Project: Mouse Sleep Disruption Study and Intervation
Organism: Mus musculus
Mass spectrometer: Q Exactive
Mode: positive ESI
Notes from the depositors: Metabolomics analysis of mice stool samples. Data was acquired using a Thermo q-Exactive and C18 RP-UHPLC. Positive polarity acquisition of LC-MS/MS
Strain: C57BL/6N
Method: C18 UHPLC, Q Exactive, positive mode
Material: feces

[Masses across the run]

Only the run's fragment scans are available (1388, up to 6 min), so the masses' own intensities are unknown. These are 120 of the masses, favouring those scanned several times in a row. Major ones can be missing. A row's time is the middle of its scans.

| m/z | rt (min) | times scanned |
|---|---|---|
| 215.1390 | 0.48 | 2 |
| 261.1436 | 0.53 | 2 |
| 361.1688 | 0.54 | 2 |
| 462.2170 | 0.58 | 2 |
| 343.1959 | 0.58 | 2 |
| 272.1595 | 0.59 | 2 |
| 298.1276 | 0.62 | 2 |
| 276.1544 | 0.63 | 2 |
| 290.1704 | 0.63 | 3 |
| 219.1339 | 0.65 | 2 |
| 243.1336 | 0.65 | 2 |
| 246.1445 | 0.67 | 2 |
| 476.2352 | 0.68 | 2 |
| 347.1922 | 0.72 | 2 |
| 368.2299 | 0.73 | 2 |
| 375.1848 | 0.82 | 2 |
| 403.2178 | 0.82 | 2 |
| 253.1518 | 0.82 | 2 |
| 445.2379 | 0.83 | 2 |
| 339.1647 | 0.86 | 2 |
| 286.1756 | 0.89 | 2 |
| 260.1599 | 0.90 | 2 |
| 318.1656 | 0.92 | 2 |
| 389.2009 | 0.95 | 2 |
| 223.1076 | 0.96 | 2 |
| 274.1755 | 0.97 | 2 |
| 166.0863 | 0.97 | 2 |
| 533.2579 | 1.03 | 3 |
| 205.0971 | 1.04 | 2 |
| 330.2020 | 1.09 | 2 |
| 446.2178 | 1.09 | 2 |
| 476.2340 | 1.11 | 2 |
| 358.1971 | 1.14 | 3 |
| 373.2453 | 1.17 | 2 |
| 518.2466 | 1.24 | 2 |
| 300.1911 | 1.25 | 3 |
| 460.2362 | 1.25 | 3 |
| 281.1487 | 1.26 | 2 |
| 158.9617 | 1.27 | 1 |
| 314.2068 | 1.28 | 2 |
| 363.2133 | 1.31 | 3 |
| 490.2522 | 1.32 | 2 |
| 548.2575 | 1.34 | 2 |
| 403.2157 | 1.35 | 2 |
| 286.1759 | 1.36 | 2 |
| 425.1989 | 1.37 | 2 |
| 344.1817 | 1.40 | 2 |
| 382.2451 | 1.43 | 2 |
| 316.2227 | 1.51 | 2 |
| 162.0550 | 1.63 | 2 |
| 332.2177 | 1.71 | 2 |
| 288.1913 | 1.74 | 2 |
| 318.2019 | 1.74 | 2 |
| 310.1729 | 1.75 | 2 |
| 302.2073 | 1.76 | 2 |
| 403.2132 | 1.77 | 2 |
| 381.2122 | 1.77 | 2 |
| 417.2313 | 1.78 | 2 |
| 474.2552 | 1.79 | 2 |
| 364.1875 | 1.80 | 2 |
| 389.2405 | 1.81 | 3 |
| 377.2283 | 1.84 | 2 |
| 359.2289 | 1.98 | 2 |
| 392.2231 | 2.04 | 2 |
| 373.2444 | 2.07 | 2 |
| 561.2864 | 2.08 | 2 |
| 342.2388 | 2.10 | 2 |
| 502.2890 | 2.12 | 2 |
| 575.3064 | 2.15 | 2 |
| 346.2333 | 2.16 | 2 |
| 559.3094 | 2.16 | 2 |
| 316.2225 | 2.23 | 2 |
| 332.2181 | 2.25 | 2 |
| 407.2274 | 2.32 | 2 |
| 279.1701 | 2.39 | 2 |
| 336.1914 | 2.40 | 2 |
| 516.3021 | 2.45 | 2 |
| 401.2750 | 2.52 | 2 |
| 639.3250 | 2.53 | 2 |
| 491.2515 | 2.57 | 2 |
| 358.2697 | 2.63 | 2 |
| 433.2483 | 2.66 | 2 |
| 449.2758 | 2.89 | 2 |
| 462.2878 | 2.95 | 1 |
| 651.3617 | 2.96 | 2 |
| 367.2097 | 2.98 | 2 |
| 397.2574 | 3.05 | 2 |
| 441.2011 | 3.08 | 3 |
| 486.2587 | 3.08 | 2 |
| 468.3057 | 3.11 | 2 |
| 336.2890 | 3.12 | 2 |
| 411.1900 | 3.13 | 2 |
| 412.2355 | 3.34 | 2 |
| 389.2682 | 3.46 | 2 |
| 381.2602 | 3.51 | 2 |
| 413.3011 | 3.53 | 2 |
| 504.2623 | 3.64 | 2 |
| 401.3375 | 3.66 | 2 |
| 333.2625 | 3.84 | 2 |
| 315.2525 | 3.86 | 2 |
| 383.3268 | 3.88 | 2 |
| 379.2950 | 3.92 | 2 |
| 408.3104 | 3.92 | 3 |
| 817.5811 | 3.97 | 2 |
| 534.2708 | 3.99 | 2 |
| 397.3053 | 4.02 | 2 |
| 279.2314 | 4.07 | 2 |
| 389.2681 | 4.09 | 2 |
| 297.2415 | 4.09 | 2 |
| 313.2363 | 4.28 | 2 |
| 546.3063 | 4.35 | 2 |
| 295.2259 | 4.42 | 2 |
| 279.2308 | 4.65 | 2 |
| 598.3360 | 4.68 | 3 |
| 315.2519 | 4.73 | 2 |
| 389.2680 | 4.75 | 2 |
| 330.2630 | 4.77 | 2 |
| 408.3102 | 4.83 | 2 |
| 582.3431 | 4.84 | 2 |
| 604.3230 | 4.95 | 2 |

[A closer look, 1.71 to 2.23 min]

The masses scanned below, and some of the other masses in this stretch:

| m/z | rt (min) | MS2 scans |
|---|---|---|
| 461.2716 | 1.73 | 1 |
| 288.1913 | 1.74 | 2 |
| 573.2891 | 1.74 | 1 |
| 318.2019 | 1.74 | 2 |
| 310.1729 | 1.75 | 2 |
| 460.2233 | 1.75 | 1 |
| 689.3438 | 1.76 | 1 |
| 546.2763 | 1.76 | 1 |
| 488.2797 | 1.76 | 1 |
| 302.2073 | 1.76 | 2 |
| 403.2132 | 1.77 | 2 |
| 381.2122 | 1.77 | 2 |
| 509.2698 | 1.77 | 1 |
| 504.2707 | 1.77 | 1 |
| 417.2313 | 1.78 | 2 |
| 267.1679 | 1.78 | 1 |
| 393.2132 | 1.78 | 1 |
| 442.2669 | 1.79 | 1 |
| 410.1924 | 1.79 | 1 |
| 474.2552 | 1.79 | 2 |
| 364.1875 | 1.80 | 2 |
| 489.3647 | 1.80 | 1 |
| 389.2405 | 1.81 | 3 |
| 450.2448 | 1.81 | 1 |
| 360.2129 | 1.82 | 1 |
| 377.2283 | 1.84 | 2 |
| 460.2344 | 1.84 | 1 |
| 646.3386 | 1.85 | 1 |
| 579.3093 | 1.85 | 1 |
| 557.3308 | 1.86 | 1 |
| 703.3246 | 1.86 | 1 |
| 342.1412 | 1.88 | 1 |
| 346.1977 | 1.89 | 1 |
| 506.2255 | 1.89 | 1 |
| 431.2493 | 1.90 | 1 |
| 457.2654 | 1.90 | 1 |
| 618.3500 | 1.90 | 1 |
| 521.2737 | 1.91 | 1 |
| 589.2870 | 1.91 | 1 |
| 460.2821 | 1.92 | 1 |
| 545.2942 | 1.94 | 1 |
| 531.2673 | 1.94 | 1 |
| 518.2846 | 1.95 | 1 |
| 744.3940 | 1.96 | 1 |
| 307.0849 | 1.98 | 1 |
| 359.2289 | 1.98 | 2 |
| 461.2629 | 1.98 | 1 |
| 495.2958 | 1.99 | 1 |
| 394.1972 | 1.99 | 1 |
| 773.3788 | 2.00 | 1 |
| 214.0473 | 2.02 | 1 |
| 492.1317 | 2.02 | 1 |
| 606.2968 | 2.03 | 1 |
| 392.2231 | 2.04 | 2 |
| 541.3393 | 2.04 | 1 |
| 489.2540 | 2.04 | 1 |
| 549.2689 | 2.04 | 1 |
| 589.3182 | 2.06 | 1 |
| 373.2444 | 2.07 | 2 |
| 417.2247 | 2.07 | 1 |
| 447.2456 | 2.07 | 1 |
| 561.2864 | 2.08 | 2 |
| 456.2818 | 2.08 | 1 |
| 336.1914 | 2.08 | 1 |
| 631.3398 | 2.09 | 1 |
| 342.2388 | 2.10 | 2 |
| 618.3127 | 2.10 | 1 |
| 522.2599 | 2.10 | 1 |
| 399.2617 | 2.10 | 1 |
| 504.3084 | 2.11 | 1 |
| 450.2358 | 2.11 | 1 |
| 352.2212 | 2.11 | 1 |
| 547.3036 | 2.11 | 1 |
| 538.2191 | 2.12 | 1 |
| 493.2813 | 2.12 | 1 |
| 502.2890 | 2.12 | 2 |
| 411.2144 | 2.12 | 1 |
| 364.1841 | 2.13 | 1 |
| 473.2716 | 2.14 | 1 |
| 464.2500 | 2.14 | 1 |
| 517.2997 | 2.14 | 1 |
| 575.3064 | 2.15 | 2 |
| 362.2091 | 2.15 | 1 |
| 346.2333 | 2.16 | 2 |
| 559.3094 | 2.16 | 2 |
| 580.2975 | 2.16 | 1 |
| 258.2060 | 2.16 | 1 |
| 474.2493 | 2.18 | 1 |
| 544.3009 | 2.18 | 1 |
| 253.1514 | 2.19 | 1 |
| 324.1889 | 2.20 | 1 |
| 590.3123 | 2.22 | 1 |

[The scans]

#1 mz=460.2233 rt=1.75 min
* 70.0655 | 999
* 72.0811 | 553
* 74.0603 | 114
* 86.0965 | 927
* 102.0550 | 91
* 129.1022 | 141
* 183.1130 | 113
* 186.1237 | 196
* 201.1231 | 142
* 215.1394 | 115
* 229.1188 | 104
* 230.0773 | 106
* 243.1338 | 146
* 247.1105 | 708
Ion formula C19H34N5O6S+; adduct and structure open. (p = 0.90).
Annotated peaks: 243.1338 = C11H19N2O4+; 230.0773 = C8H12N3O5+; 229.1188 = C10H17N2O4+; 215.1394 = C10H19N2O3+; 201.1231 = C9H17N2O3+; 186.1237 = C8H16N3O2+; 183.1130 = C9H15N2O2+; 102.0550 = C4H8NO2+; 86.0965 = C5H12N+; 74.0603 = C3H8NO+; 72.0811 = C4H10N+; 70.0655 = C4H8N+

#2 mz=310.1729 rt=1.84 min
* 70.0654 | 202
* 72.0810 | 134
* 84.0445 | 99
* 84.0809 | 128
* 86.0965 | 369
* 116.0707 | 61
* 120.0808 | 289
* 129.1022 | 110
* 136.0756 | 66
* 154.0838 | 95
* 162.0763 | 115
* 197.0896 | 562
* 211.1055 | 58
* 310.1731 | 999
Likely formula C13H25N3O4 ([M+Na]+, ion C13H25N3NaO4+). (p = 0.91).
Annotated peaks: 310.1731 = C13H25N3NaO4+ (precursor); 211.1055 = C8H16N2NaO3+ (loss of C5H9NO); 197.0896 = C7H14N2NaO3+; 162.0763 = C6H12NO4+; 154.0838 = C6H13NNaO2+; 136.0756 = C8H10NO+; 116.0707 = C5H10NO2+; 86.0965 = C5H12N+; 84.0809 = C5H10N+; 84.0445 = C4H6NO+; 72.0810 = C4H10N+; 70.0654 = C4H8N+

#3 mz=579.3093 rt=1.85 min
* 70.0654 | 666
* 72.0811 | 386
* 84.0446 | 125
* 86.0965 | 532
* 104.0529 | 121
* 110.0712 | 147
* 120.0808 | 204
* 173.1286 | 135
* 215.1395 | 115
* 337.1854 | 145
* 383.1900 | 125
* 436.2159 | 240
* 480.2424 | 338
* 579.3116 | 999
Likely formula C25H44N6O8 ([M+Na]+, ion C25H44N6NaO8+). This ion alone may not settle the call. (p = 0.92).
Annotated peaks: 579.3116 = C25H44N6NaO8+ (precursor); 436.2159 = C18H31N5NaO6+; 173.1286 = C8H17N2O2+; 110.0712 = C5H8N3+; 86.0965 = C5H12N+; 84.0446 = C4H6NO+; 72.0811 = C4H10N+; 70.0654 = C4H8N+

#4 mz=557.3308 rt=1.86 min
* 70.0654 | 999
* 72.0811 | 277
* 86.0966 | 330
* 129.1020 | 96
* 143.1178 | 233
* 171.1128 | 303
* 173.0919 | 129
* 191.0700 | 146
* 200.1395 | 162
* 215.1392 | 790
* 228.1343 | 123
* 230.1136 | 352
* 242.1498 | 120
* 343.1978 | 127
Likely formula C25H44N6O8 ([M+H]+, ion C25H45N6O8+). (p = 0.97).
Annotated peaks: 343.1978 = C15H27N4O5+; 242.1498 = C11H20N3O3+; 230.1136 = C9H16N3O4+; 228.1343 = C10H18N3O3+; 215.1392 = C10H19N2O3+; 200.1395 = C9H18N3O2+; 191.0700 = C11H11O3+; 173.0919 = C7H13N2O3+; 171.1128 = C8H15N2O2+; 143.1178 = C7H15N2O+; 86.0966 = C5H12N+; 72.0811 = C4H10N+; 70.0654 = C4H8N+

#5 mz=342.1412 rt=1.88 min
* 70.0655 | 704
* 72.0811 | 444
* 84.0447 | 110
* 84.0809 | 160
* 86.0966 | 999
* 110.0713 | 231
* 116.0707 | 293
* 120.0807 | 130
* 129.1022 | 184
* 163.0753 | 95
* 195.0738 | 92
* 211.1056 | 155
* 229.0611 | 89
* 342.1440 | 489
Best ion formula, uncertain: C16H21N3NaO4+. This ion alone may not settle the call. (p = 0.62).
Annotated peaks: 342.1440 = C16H21N3NaO4+ (precursor); 211.1056 = C8H16N2NaO3+; 195.0738 = C7H12N2NaO3+; 163.0753 = C10H11O2+; 116.0707 = C5H10NO2+; 110.0713 = C5H8N3+; 86.0966 = C5H12N+; 84.0809 = C5H10N+; 84.0447 = C4H6NO+; 72.0811 = C4H10N+; 70.0655 = C4H8N+

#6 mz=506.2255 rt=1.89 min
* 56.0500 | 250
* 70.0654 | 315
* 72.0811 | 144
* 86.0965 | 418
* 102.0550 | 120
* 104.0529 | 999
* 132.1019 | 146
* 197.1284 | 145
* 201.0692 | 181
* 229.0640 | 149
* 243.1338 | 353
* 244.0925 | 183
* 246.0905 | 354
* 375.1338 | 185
Likely formula C20H35N5O8S ([M+H]+, ion C20H36N5O8S+). (p = 0.96). Class: Polypeptides.
Chance of each structure for C20H35N5O8S [M+H]+: CCC(C)C(NC(=O)C(CCC(=O)O)NC(=O)C(CC(N)=O)NC(=O)C(N)CCSC)C(=O)O (in silico) (0.09); CSCCC(N)C(=O)NC(CC(N)=O)C(=O)NC(CCC(=O)O)C(=O)NC(CC(C)C)C(=O)O (in silico) (0.06); other (0.85)
Annotated peaks: 375.1338 = C14H23N4O6S+; 244.0925 = C9H14N3O5+; 243.1338 = C11H19N2O4+; 197.1284 = C10H17N2O2+; 132.1019 = C6H14NO2+; 104.0529 = C4H10NS+; 102.0550 = C4H8NO2+; 86.0965 = C5H12N+; 72.0811 = C4H10N+; 70.0654 = C4H8N+; 56.0500 = C3H6N+

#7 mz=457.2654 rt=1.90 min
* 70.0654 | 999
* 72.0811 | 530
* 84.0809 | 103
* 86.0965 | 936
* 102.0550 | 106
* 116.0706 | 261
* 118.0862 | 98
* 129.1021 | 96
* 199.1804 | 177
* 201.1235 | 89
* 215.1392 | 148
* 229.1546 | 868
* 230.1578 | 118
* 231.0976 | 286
Likely formula C21H36N4O7 ([M+H]+, ion C21H37N4O7+). (p = 0.95).
Annotated peaks: 231.0976 = C9H15N2O5+; 229.1546 = C11H21N2O3+; 215.1392 = C10H19N2O3+; 201.1235 = C9H17N2O3+; 199.1804 = C11H23N2O+; 118.0862 = C5H12NO2+; 116.0706 = C5H10NO2+; 102.0550 = C4H8NO2+; 86.0965 = C5H12N+; 84.0809 = C5H10N+; 72.0811 = C4H10N+; 70.0654 = C4H8N+

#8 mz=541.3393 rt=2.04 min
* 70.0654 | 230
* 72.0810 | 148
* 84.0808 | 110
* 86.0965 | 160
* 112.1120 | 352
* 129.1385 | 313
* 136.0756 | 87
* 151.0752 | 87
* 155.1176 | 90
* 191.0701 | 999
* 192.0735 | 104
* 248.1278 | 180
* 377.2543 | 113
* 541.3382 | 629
Likely formula C30H44N4O5 ([M+H]+, ion C30H45N4O5+). (p = 0.88).
Annotated peaks: 541.3382 = C30H45N4O5+ (precursor); 377.2543 = C20H33N4O3+; 248.1278 = C14H18NO3+; 191.0701 = C11H11O3+; 155.1176 = C8H15N2O+; 151.0752 = C9H11O2+; 136.0756 = C8H10NO+; 129.1385 = C7H17N2+; 112.1120 = C7H14N+; 86.0965 = C5H12N+; 84.0808 = C5H10N+; 72.0810 = C4H10N+; 70.0654 = C4H8N+

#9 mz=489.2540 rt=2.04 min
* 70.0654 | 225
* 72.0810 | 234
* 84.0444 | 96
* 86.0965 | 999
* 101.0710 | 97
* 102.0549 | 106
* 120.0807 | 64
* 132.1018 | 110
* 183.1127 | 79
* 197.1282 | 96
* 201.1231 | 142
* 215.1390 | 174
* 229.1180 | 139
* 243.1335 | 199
Likely formula C21H36N4O9 ([M+H]+, ion C21H37N4O9+). (p = 0.91). Class: Polypeptides.
Annotated peaks: 243.1335 = C11H19N2O4+; 229.1180 = C10H17N2O4+; 215.1390 = C10H19N2O3+; 201.1231 = C9H17N2O3+; 197.1282 = C10H17N2O2+; 183.1127 = C9H15N2O2+; 132.1018 = C6H14NO2+; 102.0549 = C4H8NO2+; 101.0710 = C4H9N2O+; 86.0965 = C5H12N+; 84.0444 = C4H6NO+; 72.0810 = C4H10N+; 70.0654 = C4H8N+

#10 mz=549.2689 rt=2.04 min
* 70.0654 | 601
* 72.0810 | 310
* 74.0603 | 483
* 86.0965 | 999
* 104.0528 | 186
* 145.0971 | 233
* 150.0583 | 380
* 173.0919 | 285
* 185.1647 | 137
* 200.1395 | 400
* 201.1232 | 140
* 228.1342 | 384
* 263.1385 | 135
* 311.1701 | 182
Best ion formula, uncertain: C30H37N4O6+. This ion alone may not settle the call. (p = 0.63).
Annotated peaks: 311.1701 = C14H23N4O4+; 263.1385 = C14H19N2O3+; 228.1342 = C10H18N3O3+; 201.1232 = C9H17N2O3+; 200.1395 = C9H18N3O2+; 185.1647 = C10H21N2O+; 173.0919 = C7H13N2O3+; 145.0971 = C6H13N2O2+; 86.0965 = C5H12N+; 74.0603 = C3H8NO+; 72.0810 = C4H10N+; 70.0654 = C4H8N+

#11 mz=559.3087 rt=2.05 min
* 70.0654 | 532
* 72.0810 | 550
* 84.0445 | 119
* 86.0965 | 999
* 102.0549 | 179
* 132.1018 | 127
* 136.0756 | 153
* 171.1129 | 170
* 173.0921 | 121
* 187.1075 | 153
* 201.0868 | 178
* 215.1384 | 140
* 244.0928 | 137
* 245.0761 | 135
Likely formula C24H42N6O9 ([M+H]+, ion C24H43N6O9+). This scan alone may not settle the call. (p = 0.71).
Annotated peaks: 245.0761 = C9H13N2O6+; 244.0928 = C9H14N3O5+; 215.1384 = C10H19N2O3+; 201.0868 = C8H13N2O4+; 187.1075 = C8H15N2O3+; 173.0921 = C7H13N2O3+; 171.1129 = C8H15N2O2+; 136.0756 = C8H10NO+; 132.1018 = C6H14NO2+; 102.0549 = C4H8NO2+; 86.0965 = C5H12N+; 84.0445 = C4H6NO+; 72.0810 = C4H10N+; 70.0654 = C4H8N+

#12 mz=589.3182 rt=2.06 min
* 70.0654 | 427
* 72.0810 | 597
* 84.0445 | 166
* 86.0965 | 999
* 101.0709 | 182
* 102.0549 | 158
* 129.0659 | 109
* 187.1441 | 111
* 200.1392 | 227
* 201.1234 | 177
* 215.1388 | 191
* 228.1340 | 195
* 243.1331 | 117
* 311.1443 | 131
Best ion formula, uncertain: C25H45N6O10+. (p = 0.70).
Annotated peaks: 243.1331 = C11H19N2O4+; 228.1340 = C10H18N3O3+; 215.1388 = C10H19N2O3+; 201.1234 = C9H17N2O3+; 200.1392 = C9H18N3O2+; 187.1441 = C9H19N2O2+; 129.0659 = C5H9N2O2+; 102.0549 = C4H8NO2+; 101.0709 = C4H9N2O+; 86.0965 = C5H12N+; 84.0445 = C4H6NO+; 72.0810 = C4H10N+; 70.0654 = C4H8N+

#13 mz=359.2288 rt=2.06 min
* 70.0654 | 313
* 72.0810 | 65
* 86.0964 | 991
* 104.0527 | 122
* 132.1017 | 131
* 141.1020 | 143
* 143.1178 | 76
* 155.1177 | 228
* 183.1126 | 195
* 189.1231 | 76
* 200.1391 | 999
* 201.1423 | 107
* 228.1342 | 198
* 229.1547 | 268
[M+H]+ of C16H30N4O5; a weak lead is Asn-Leu-Ile, CCC(C)C(NC(=O)C(CC(C)C)NC(=O)C(N)CC(N)=O)C(=O)O or something close to it. (p = 0.52). Class: Polypeptides.
Annotated peaks: 229.1547 = C11H21N2O3+; 228.1342 = C10H18N3O3+; 200.1391 = C9H18N3O2+; 189.1231 = C8H17N2O3+; 183.1126 = C9H15N2O2+; 155.1177 = C8H15N2O+; 143.1178 = C7H15N2O+; 141.1020 = C7H13N2O+; 132.1017 = C6H14NO2+; 86.0964 = C5H12N+; 72.0810 = C4H10N+; 70.0654 = C4H8N+

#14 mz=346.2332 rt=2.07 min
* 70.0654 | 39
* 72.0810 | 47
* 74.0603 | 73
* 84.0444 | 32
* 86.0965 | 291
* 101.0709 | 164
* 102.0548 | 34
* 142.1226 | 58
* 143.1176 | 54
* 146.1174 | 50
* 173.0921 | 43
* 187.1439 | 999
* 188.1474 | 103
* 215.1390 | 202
Likely formula C16H31N3O5 ([M+H]+, ion C16H32N3O5+). (p = 0.97). Class: Polypeptides.
Chance of each structure for C16H31N3O5 [M+H]+: Thr-Ile-Ile, CCC(C)C(NC(=O)C(NC(=O)C(N)C(C)O)C(C)CC)C(=O)O (0.13); Thr-Ile-Leu, CCC(C)C(NC(=O)C(N)C(C)O)C(=O)NC(CC(C)C)C(=O)O (0.07); Thr-Leu-Ile, CCC(C)C(NC(=O)C(CC(C)C)NC(=O)C(N)C(C)O)C(=O)O (0.05); other (0.75)
Annotated peaks: 215.1390 = C10H19N2O3+; 187.1439 = C9H19N2O2+; 173.0921 = C7H13N2O3+; 146.1174 = C7H16NO2+; 143.1176 = C7H15N2O+; 142.1226 = C8H16NO+; 101.0709 = C4H9N2O+; 86.0965 = C5H12N+; 74.0603 = C3H8NO+; 72.0810 = C4H10N+

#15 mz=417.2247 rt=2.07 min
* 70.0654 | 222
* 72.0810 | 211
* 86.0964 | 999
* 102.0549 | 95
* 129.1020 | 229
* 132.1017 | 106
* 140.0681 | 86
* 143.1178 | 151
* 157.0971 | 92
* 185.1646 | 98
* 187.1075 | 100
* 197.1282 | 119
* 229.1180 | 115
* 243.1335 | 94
Small ions: 157.0971 C7H13N2O2+, 102.0549 C4H8NO2+, 86.0964 C5H12N+, 72.0810 C4H10N+, 70.0654 C4H8N+. Possible markers: 86.0964 (leucine or isoleucine immonium), 70.0654 (proline immonium).

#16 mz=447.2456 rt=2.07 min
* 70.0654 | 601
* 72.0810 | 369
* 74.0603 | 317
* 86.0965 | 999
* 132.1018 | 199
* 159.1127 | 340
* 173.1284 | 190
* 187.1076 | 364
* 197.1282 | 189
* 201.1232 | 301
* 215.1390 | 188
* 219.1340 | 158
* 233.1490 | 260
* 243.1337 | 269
Likely formula C19H34N4O8 ([M+H]+, ion C19H35N4O8+). (p = 0.81).
Annotated peaks: 243.1337 = C11H19N2O4+; 233.1490 = C10H21N2O4+; 219.1340 = C9H19N2O4+; 215.1390 = C10H19N2O3+; 201.1232 = C9H17N2O3+; 197.1282 = C10H17N2O2+; 187.1076 = C8H15N2O3+; 173.1284 = C8H17N2O2+; 159.1127 = C7H15N2O2+; 132.1018 = C6H14NO2+; 86.0965 = C5H12N+; 74.0603 = C3H8NO+; 72.0810 = C4H10N+; 70.0654 = C4H8N+

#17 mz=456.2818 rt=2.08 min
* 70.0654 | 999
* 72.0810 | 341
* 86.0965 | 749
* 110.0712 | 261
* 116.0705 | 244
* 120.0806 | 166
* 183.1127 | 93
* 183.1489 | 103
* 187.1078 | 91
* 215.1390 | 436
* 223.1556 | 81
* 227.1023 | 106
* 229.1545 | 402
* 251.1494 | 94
Best ion formula, uncertain: C21H38N5O6+. (p = 0.67).
Annotated peaks: 229.1545 = C11H21N2O3+; 227.1023 = C10H15N2O4+; 223.1556 = C11H19N4O+; 215.1390 = C10H19N2O3+; 187.1078 = C8H15N2O3+; 183.1489 = C10H19N2O+; 183.1127 = C9H15N2O2+; 116.0705 = C5H10NO2+; 110.0712 = C5H8N3+; 86.0965 = C5H12N+; 72.0810 = C4H10N+; 70.0654 = C4H8N+

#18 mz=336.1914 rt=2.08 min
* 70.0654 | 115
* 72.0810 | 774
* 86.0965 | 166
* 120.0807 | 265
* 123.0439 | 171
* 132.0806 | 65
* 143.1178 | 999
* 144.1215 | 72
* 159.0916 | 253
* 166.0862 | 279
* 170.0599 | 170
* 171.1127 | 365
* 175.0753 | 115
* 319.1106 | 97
[M+H]+ of C17H25N3O4; a weak lead is Ala-Val-Phe, CC(N)C(=O)NC(C(=O)NC(Cc1ccccc1)C(=O)O)C(C)C or something close to it. (p = 0.53). Class: Polypeptides.
Chance of each structure for C17H25N3O4 [M+H]+: Ala-Val-Phe, CC(N)C(=O)NC(C(=O)NC(Cc1ccccc1)C(=O)O)C(C)C (0.25); Val-Ala-Phe, CC(NC(=O)C(N)C(C)C)C(=O)NC(Cc1ccccc1)C(=O)O (0.07); other (0.68)
Annotated peaks: 175.0753 = C11H11O2+; 171.1127 = C8H15N2O2+; 170.0599 = C11H8NO+; 166.0862 = C9H12NO2+; 159.0916 = C10H11N2+; 143.1178 = C7H15N2O+; 132.0806 = C9H10N+; 123.0439 = C7H7O2+; 86.0965 = C5H12N+; 72.0810 = C4H10N+; 70.0654 = C4H8N+

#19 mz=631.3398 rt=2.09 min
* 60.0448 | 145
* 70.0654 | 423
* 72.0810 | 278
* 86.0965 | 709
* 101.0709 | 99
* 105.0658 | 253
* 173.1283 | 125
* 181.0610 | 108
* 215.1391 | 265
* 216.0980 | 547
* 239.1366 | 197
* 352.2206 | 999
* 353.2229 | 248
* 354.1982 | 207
Best ion formula, uncertain: C26H47N8O10+. (p = 0.50).
Annotated peaks: 354.1982 = C12H28N5O7+; 239.1366 = C8H15N8O+; 215.1391 = C10H19N2O3+; 181.0610 = C8H9N2O3+; 173.1283 = C8H17N2O2+; 105.0658 = C3H9N2O2+; 101.0709 = C4H9N2O+; 86.0965 = C5H12N+; 72.0810 = C4H10N+; 70.0654 = C4H8N+; 60.0448 = C2H6NO+

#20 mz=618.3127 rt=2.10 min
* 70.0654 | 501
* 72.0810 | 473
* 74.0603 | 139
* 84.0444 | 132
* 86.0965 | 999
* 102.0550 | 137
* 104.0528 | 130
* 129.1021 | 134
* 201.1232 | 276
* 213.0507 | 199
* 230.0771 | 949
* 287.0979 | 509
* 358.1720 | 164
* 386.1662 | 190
Small ions: 102.0550 C4H8NO2+, 86.0965 C5H12N+, 84.0444 C4H6NO+, 74.0603 C3H8NO+, 72.0810 C4H10N+, 70.0654 C4H8N+. Possible markers: 86.0965 (leucine or isoleucine immonium), 70.0654 (proline immonium).

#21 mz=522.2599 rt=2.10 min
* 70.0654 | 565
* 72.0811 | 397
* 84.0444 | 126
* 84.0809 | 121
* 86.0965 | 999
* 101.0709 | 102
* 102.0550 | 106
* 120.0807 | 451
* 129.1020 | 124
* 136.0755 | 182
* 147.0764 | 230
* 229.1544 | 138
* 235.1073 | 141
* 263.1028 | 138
Formula candidates: C29H36N3O6+, score 0.17. Small ions: 147.0764 C5H11N2O3+, 102.0550 C4H8NO2+, 101.0709 C4H9N2O+, 86.0965 C5H12N+, 84.0809 C5H10N+, 84.0444 C4H6NO+, 72.0811 C4H10N+, 70.0654 C4H8N+. Possible markers: 86.0965 (leucine or isoleucine immonium), 70.0654 (proline immonium).

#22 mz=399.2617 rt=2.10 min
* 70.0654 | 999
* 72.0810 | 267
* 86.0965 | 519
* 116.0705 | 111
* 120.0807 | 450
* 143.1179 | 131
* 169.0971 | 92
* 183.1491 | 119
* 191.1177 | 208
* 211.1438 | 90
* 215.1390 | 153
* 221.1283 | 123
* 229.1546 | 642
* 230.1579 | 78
[M+H]+ of C19H34N4O5; a weak lead is CCC(C)C(NC(=O)C1CCCN1C(=O)C(NC(=O)C(C)N)C(C)C)C(=O)O or something close to it. (p = 0.52). Class: Polypeptides.
Chance of each structure for C19H34N4O5 [M+H]+: CCC(C)C(NC(=O)C1CCCN1C(=O)C(NC(=O)C(C)N)C(C)C)C(=O)O (0.12); CCC(C)C(NC(=O)C1CCCN1C(=O)C(C)NC(=O)C(N)C(C)C)C(=O)O (in silico) (0.04); other (0.84)
Annotated peaks: 229.1546 = C11H21N2O3+; 221.1283 = C12H17N2O2+; 215.1390 = C10H19N2O3+; 211.1438 = C11H19N2O2+; 191.1177 = C11H15N2O+; 183.1491 = C10H19N2O+; 169.0971 = C8H13N2O2+; 143.1179 = C7H15N2O+; 116.0705 = C5H10NO2+; 86.0965 = C5H12N+; 72.0810 = C4H10N+; 70.0654 = C4H8N+

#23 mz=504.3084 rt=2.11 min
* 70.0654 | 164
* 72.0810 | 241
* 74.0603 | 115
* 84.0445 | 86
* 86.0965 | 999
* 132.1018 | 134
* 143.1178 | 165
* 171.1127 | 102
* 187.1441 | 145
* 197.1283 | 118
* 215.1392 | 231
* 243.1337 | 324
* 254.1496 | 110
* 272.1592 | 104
Small ions: 143.1178 C7H15N2O+, 86.0965 C5H12N+, 84.0445 C4H6NO+, 74.0603 C3H8NO+, 72.0810 C4H10N+, 70.0654 C4H8N+. Possible markers: 86.0965 (leucine or isoleucine immonium), 70.0654 (proline immonium).

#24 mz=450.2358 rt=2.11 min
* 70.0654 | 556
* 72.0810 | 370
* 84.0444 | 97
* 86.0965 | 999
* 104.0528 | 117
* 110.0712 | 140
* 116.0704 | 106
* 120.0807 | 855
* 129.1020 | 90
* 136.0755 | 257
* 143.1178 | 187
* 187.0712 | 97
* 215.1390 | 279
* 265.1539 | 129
Likely formula C21H31N5O6 ([M+H]+, ion C21H32N5O6+). This scan alone may not settle the call. (p = 0.82).
Chance of each structure for C21H31N5O6 [M+H]+: CC(NC(=O)C(Cc1ccccc1)NC(=O)C(N)CC(N)=O)C(=O)NC(C(=O)O)C(C)C (in silico) (0.15); other (0.85)
Annotated peaks: 265.1539 = C14H21N2O3+; 215.1390 = C10H19N2O3+; 187.0712 = C7H11N2O4+; 143.1178 = C7H15N2O+; 136.0755 = C8H10NO+; 116.0704 = C5H10NO2+; 110.0712 = C5H8N3+; 86.0965 = C5H12N+; 84.0444 = C4H6NO+; 72.0810 = C4H10N+; 70.0654 = C4H8N+

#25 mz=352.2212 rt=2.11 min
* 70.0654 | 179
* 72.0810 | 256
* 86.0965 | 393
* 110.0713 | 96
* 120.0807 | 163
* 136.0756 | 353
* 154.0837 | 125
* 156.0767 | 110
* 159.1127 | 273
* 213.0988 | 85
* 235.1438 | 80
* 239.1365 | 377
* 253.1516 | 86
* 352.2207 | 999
Likely formula C16H31N3O4 ([M+Na]+, ion C16H31N3NaO4+). (p = 0.73).
Chance of each structure for C16H31N3O4 [M+Na]+: Val-Val-Ile, CCC(C)C(NC(=O)C(NC(=O)C(N)C(C)C)C(C)C)C(=O)O (0.10); Val-Val-Leu, CC(C)CC(NC(=O)C(NC(=O)C(N)C(C)C)C(C)C)C(=O)O (0.03); other (0.87)
Annotated peaks: 352.2207 = C16H31N3NaO4+ (precursor); 253.1516 = C11H22N2NaO3+ (loss of C5H9NO); 239.1365 = C10H20N2NaO3+; 235.1438 = C13H19N2O2+; 213.0988 = C10H15NO4+•; 159.1127 = C7H15N2O2+; 156.0767 = C6H10N3O2+; 154.0837 = C6H13NNaO2+; 136.0756 = C8H10NO+; 110.0713 = C5H8N3+; 86.0965 = C5H12N+; 72.0810 = C4H10N+; 70.0654 = C4H8N+

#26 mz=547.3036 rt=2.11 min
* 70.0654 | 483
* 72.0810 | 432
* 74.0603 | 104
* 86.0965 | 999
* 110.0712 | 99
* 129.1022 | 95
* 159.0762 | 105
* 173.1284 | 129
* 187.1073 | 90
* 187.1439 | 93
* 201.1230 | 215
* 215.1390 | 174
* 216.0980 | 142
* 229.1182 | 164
Formula candidates: C26H47N2O8S+, score 0.28. Small ions: 159.0762 C6H11N2O3+, 86.0965 C5H12N+, 74.0603 C3H8NO+, 72.0810 C4H10N+, 70.0654 C4H8N+. Possible markers: 86.0965 (leucine or isoleucine immonium), 70.0654 (proline immonium).

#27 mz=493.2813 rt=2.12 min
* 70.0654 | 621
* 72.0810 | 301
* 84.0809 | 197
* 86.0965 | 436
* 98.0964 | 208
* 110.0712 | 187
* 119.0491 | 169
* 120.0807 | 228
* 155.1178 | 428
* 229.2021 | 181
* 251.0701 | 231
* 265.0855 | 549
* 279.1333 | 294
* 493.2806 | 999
Best ion formula, uncertain: C28H37N4O4+. (p = 0.50).
Chance of each structure for C28H36N4O4 [M+H]+: O=C1C2c3cc(ccc3OC2c2ccc(O)cc2)C2CC(O)=NCCCN1CCCCNCCCN2 (0.21); other (0.79)
Annotated peaks: 493.2806 = C28H37N4O4+ (precursor); 279.1333 = C14H19N2O4+; 265.0855 = C17H13O3+; 251.0701 = C16H11O3+; 229.2021 = C11H25N4O+; 155.1178 = C8H15N2O+; 119.0491 = C8H7O+; 110.0712 = C5H8N3+; 98.0964 = C6H12N+; 86.0965 = C5H12N+; 84.0809 = C5H10N+; 72.0810 = C4H10N+; 70.0654 = C4H8N+

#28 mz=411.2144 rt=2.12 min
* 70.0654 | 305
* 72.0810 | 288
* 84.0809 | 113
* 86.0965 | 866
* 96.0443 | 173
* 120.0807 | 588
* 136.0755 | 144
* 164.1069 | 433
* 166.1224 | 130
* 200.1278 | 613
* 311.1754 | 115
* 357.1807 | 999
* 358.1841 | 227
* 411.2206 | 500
Small ions: 86.0965 C5H12N+, 84.0809 C5H10N+, 72.0810 C4H10N+, 70.0654 C4H8N+. Possible markers: 86.0965 (leucine or isoleucine immonium), 70.0654 (proline immonium).

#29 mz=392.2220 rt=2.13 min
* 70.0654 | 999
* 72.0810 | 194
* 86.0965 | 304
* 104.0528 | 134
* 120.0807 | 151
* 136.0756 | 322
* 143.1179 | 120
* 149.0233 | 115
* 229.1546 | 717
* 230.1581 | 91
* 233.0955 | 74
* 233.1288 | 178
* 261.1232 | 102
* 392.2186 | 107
Small ions: 143.1179 C7H15N2O+, 86.0965 C5H12N+, 72.0810 C4H10N+, 70.0654 C4H8N+. Possible markers: 86.0965 (leucine or isoleucine immonium), 70.0654 (proline immonium).

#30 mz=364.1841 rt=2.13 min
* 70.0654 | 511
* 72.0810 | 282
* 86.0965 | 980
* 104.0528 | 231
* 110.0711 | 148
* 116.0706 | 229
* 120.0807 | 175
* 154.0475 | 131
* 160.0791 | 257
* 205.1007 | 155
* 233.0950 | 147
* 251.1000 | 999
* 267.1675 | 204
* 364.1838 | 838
Best ion formula, uncertain: C16H27N3NaO5+. (p = 0.59).
Annotated peaks: 364.1838 = C16H27N3NaO5+ (precursor); 267.1675 = C12H24N2NaO3+ (loss of C4H3NO2); 251.1000 = C10H16N2NaO4+; 154.0475 = C5H9NNaO3+; 116.0706 = C5H10NO2+; 110.0711 = C5H8N3+; 86.0965 = C5H12N+; 72.0810 = C4H10N+; 70.0654 = C4H8N+

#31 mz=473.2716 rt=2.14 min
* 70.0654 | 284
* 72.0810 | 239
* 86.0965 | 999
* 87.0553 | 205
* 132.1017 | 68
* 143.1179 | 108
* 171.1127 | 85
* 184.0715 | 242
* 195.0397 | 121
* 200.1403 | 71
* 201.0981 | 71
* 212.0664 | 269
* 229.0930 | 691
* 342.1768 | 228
Likely formula C20H36N6O7 ([M+H]+, ion C20H37N6O7+). (p = 0.86).
Annotated peaks: 342.1768 = C14H24N5O5+; 229.0930 = C8H13N4O4+; 212.0664 = C8H10N3O4+; 201.0981 = C7H13N4O3+; 195.0397 = C8H7N2O4+; 184.0715 = C7H10N3O3+; 171.1127 = C8H15N2O2+; 143.1179 = C7H15N2O+; 132.1017 = C6H14NO2+; 87.0553 = C3H7N2O+; 86.0965 = C5H12N+; 72.0810 = C4H10N+; 70.0654 = C4H8N+

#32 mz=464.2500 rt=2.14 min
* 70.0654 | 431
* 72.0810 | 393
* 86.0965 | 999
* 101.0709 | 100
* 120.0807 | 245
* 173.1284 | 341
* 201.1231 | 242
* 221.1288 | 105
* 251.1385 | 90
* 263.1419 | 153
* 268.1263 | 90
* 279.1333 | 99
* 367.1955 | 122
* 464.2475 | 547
Likely formula C20H35N5O6 ([M+Na]+, ion C20H35N5NaO6+). This ion alone may not settle the call. (p = 0.72).
Annotated peaks: 464.2475 = C20H35N5NaO6+ (precursor); 279.1333 = C14H19N2O4+; 251.1385 = C13H19N2O3+; 201.1231 = C9H17N2O3+; 173.1284 = C8H17N2O2+; 101.0709 = C4H9N2O+; 86.0965 = C5H12N+; 72.0810 = C4H10N+; 70.0654 = C4H8N+

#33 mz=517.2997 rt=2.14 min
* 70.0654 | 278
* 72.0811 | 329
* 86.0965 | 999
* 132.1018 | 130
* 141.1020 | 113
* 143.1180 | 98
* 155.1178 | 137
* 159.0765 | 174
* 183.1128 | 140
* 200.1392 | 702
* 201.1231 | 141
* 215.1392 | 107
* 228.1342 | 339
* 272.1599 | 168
Formula candidates: C27H41N4O6+, score 0.13. Small ions: 159.0765 C6H11N2O3+, 155.1178 C8H15N2O+, 143.1180 C7H15N2O+, 86.0965 C5H12N+, 72.0811 C4H10N+, 70.0654 C4H8N+. Possible markers: 86.0965 (leucine or isoleucine immonium), 70.0654 (proline immonium).

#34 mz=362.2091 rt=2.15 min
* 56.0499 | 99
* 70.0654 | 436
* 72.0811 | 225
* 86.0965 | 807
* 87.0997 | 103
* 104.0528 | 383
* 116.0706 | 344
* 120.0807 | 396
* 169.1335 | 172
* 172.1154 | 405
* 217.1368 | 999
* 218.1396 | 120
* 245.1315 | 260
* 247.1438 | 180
Likely formula C16H31N3O4S ([M+H]+, ion C16H32N3O4S+). (p = 0.97). Class: Carboxylic acids and derivatives.
Annotated peaks: 247.1438 = C14H19N2O2+; 245.1315 = C11H21N2O2S+; 217.1368 = C10H21N2OS+; 172.1154 = C9H18NS+; 169.1335 = C9H17N2O+; 116.0706 = C5H10NO2+; 104.0528 = C4H10NS+; 86.0965 = C5H12N+; 72.0811 = C4H10N+; 70.0654 = C4H8N+; 56.0499 = C3H6N+

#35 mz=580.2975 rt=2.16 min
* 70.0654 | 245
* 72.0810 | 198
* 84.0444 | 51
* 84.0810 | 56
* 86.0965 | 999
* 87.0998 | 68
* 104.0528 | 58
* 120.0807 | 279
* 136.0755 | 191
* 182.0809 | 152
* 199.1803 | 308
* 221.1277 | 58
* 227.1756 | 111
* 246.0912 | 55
Small ions: 86.0965 C5H12N+, 84.0810 C5H10N+, 84.0444 C4H6NO+, 72.0810 C4H10N+, 70.0654 C4H8N+. Possible markers: 86.0965 (leucine or isoleucine immonium), 70.0654 (proline immonium).

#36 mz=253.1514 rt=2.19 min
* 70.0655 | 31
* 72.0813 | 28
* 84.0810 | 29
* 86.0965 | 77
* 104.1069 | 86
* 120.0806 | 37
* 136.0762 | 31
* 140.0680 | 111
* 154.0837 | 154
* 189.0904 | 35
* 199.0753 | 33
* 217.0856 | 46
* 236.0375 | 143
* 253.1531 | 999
[M+Na]+ of C11H22N2O3; a weak lead is H-Ile-Val-OH, CCC(C)C(N)C(=O)NC(C(=O)O)C(C)C or something close to it. (p = 0.65). Class: Carboxylic acids and derivatives. This ion alone may not settle the call.
Annotated peaks: 253.1531 = C11H22N2NaO3+ (precursor); 154.0837 = C6H13NNaO2+ (loss of C5H9NO); 140.0680 = C5H11NNaO2+; 136.0762 = C8H10NO+; 104.1069 = C5H14NO+; 86.0965 = C5H12N+; 84.0810 = C5H10N+; 72.0813 = C4H10N+; 70.0655 = C4H8N+

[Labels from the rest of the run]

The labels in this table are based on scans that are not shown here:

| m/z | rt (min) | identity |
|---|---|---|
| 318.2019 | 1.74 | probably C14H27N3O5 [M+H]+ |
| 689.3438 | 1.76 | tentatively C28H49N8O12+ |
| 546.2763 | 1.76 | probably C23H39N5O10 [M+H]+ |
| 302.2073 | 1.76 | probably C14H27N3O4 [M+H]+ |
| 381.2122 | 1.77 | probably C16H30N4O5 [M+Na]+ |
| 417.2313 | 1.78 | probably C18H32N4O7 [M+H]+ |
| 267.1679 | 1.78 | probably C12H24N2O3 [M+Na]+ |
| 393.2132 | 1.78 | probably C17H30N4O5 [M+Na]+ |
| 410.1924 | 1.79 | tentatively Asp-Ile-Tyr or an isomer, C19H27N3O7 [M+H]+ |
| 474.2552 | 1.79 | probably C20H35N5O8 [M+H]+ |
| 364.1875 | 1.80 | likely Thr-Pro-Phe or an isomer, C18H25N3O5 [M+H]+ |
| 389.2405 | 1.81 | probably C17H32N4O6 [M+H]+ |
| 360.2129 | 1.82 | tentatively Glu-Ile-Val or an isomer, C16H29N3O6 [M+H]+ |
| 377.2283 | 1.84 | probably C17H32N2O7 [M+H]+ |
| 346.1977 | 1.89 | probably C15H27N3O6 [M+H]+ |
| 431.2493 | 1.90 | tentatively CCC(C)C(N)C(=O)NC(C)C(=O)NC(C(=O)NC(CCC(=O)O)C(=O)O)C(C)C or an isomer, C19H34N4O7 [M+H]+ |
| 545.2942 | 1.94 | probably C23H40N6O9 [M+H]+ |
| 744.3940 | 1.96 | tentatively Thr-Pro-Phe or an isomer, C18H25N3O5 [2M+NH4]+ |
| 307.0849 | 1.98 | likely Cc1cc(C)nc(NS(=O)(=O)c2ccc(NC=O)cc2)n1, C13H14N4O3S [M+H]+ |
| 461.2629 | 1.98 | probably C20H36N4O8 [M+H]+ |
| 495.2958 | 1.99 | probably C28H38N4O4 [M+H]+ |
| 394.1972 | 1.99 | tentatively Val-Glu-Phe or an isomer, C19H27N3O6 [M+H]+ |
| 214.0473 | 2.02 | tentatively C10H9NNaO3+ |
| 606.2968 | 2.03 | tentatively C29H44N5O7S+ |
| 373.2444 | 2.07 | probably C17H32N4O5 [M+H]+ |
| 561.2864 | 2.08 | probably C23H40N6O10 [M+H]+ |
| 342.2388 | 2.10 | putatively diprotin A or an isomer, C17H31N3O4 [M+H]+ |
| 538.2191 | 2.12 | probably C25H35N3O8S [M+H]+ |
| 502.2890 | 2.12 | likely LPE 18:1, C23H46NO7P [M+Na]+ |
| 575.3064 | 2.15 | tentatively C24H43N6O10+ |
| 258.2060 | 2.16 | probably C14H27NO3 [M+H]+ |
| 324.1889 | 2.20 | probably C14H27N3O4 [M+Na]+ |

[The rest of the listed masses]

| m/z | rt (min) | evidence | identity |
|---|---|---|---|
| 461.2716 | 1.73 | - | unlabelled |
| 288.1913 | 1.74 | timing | probably [M+H]+ of the molecule that gives 310.1729 (C13H25N3O4) |
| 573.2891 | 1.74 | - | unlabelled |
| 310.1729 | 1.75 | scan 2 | probably C13H25N3O4 [M+Na]+ |
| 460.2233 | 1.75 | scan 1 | C19H34N5O6S+ |
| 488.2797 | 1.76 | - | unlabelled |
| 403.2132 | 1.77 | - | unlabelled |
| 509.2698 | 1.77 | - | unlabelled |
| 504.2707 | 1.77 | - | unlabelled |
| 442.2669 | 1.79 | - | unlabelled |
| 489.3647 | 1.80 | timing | probably [2M+H]+ of the molecule that gives 267.1679 (C12H24N2O3) |
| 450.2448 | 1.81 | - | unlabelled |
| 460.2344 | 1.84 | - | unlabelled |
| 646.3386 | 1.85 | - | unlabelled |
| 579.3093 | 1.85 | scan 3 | probably C25H44N6O8 [M+Na]+ |
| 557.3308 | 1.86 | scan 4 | probably C25H44N6O8 [M+H]+ |
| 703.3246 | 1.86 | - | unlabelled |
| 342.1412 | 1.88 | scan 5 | tentatively C16H21N3NaO4+ |
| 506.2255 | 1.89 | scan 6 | probably C20H35N5O8S [M+H]+ |
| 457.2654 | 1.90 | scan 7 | probably C21H36N4O7 [M+H]+ |
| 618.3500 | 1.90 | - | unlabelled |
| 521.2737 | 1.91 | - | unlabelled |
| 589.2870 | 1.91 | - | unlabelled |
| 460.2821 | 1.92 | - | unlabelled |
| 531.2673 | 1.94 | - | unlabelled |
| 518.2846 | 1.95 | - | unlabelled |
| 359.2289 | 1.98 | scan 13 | tentatively Asn-Leu-Ile or an isomer, C16H30N4O5 [M+H]+ |
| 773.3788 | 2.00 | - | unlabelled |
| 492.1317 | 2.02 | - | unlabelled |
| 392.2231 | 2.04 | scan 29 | unlabelled |
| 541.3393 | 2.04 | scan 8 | probably C30H44N4O5 [M+H]+ |
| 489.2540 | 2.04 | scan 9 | probably C21H36N4O9 [M+H]+ |
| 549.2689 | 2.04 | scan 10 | tentatively C30H37N4O6+ |
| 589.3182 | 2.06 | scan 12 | tentatively C25H45N6O10+ |
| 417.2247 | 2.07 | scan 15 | unlabelled |
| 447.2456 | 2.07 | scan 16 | probably C19H34N4O8 [M+H]+ |
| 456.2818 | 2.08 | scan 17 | tentatively C21H38N5O6+ |
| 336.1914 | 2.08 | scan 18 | tentatively Ala-Val-Phe or an isomer, C17H25N3O4 [M+H]+ |
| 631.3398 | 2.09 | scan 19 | tentatively C26H47N8O10+ |
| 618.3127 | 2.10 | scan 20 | unlabelled |
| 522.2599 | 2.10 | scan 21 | unlabelled |
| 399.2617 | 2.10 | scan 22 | tentatively CCC(C)C(NC(=O)C1CCCN1C(=O)C(NC(=O)C(C)N)C(C)C)C(=O)O or an isomer, C19H34N4O5 [M+H]+ |
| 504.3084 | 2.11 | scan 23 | unlabelled |
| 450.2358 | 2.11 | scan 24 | probably C21H31N5O6 [M+H]+ |
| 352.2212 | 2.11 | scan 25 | probably C16H31N3O4 [M+Na]+ |
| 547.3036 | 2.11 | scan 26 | unlabelled |
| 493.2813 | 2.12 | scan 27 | tentatively C28H37N4O4+ |
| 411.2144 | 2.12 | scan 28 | unlabelled |
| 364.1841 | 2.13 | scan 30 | tentatively C16H27N3NaO5+ |
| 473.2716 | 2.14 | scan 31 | probably C20H36N6O7 [M+H]+ |
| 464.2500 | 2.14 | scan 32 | probably C20H35N5O6 [M+Na]+ |
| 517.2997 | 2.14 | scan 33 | unlabelled |
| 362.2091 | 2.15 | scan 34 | probably C16H31N3O4S [M+H]+ |
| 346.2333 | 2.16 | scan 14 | probably C16H31N3O5 [M+H]+ |
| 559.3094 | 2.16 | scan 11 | probably C24H42N6O9 [M+H]+ |
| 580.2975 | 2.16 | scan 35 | unlabelled |
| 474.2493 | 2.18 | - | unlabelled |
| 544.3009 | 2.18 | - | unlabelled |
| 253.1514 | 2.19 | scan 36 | tentatively H-Ile-Val-OH or an isomer, C11H22N2O3 [M+Na]+ |
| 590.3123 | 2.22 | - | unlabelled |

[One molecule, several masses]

- At 1.75 min, 2 masses probably come from one molecule, C13H25N3O4: 310.1729 [M+Na]+ and 288.1913 [M+H]+.
- At 1.78 min, 2 masses probably come from one molecule, C12H24N2O3: 267.1679 [M+Na]+ and 489.3647 [2M+H]+.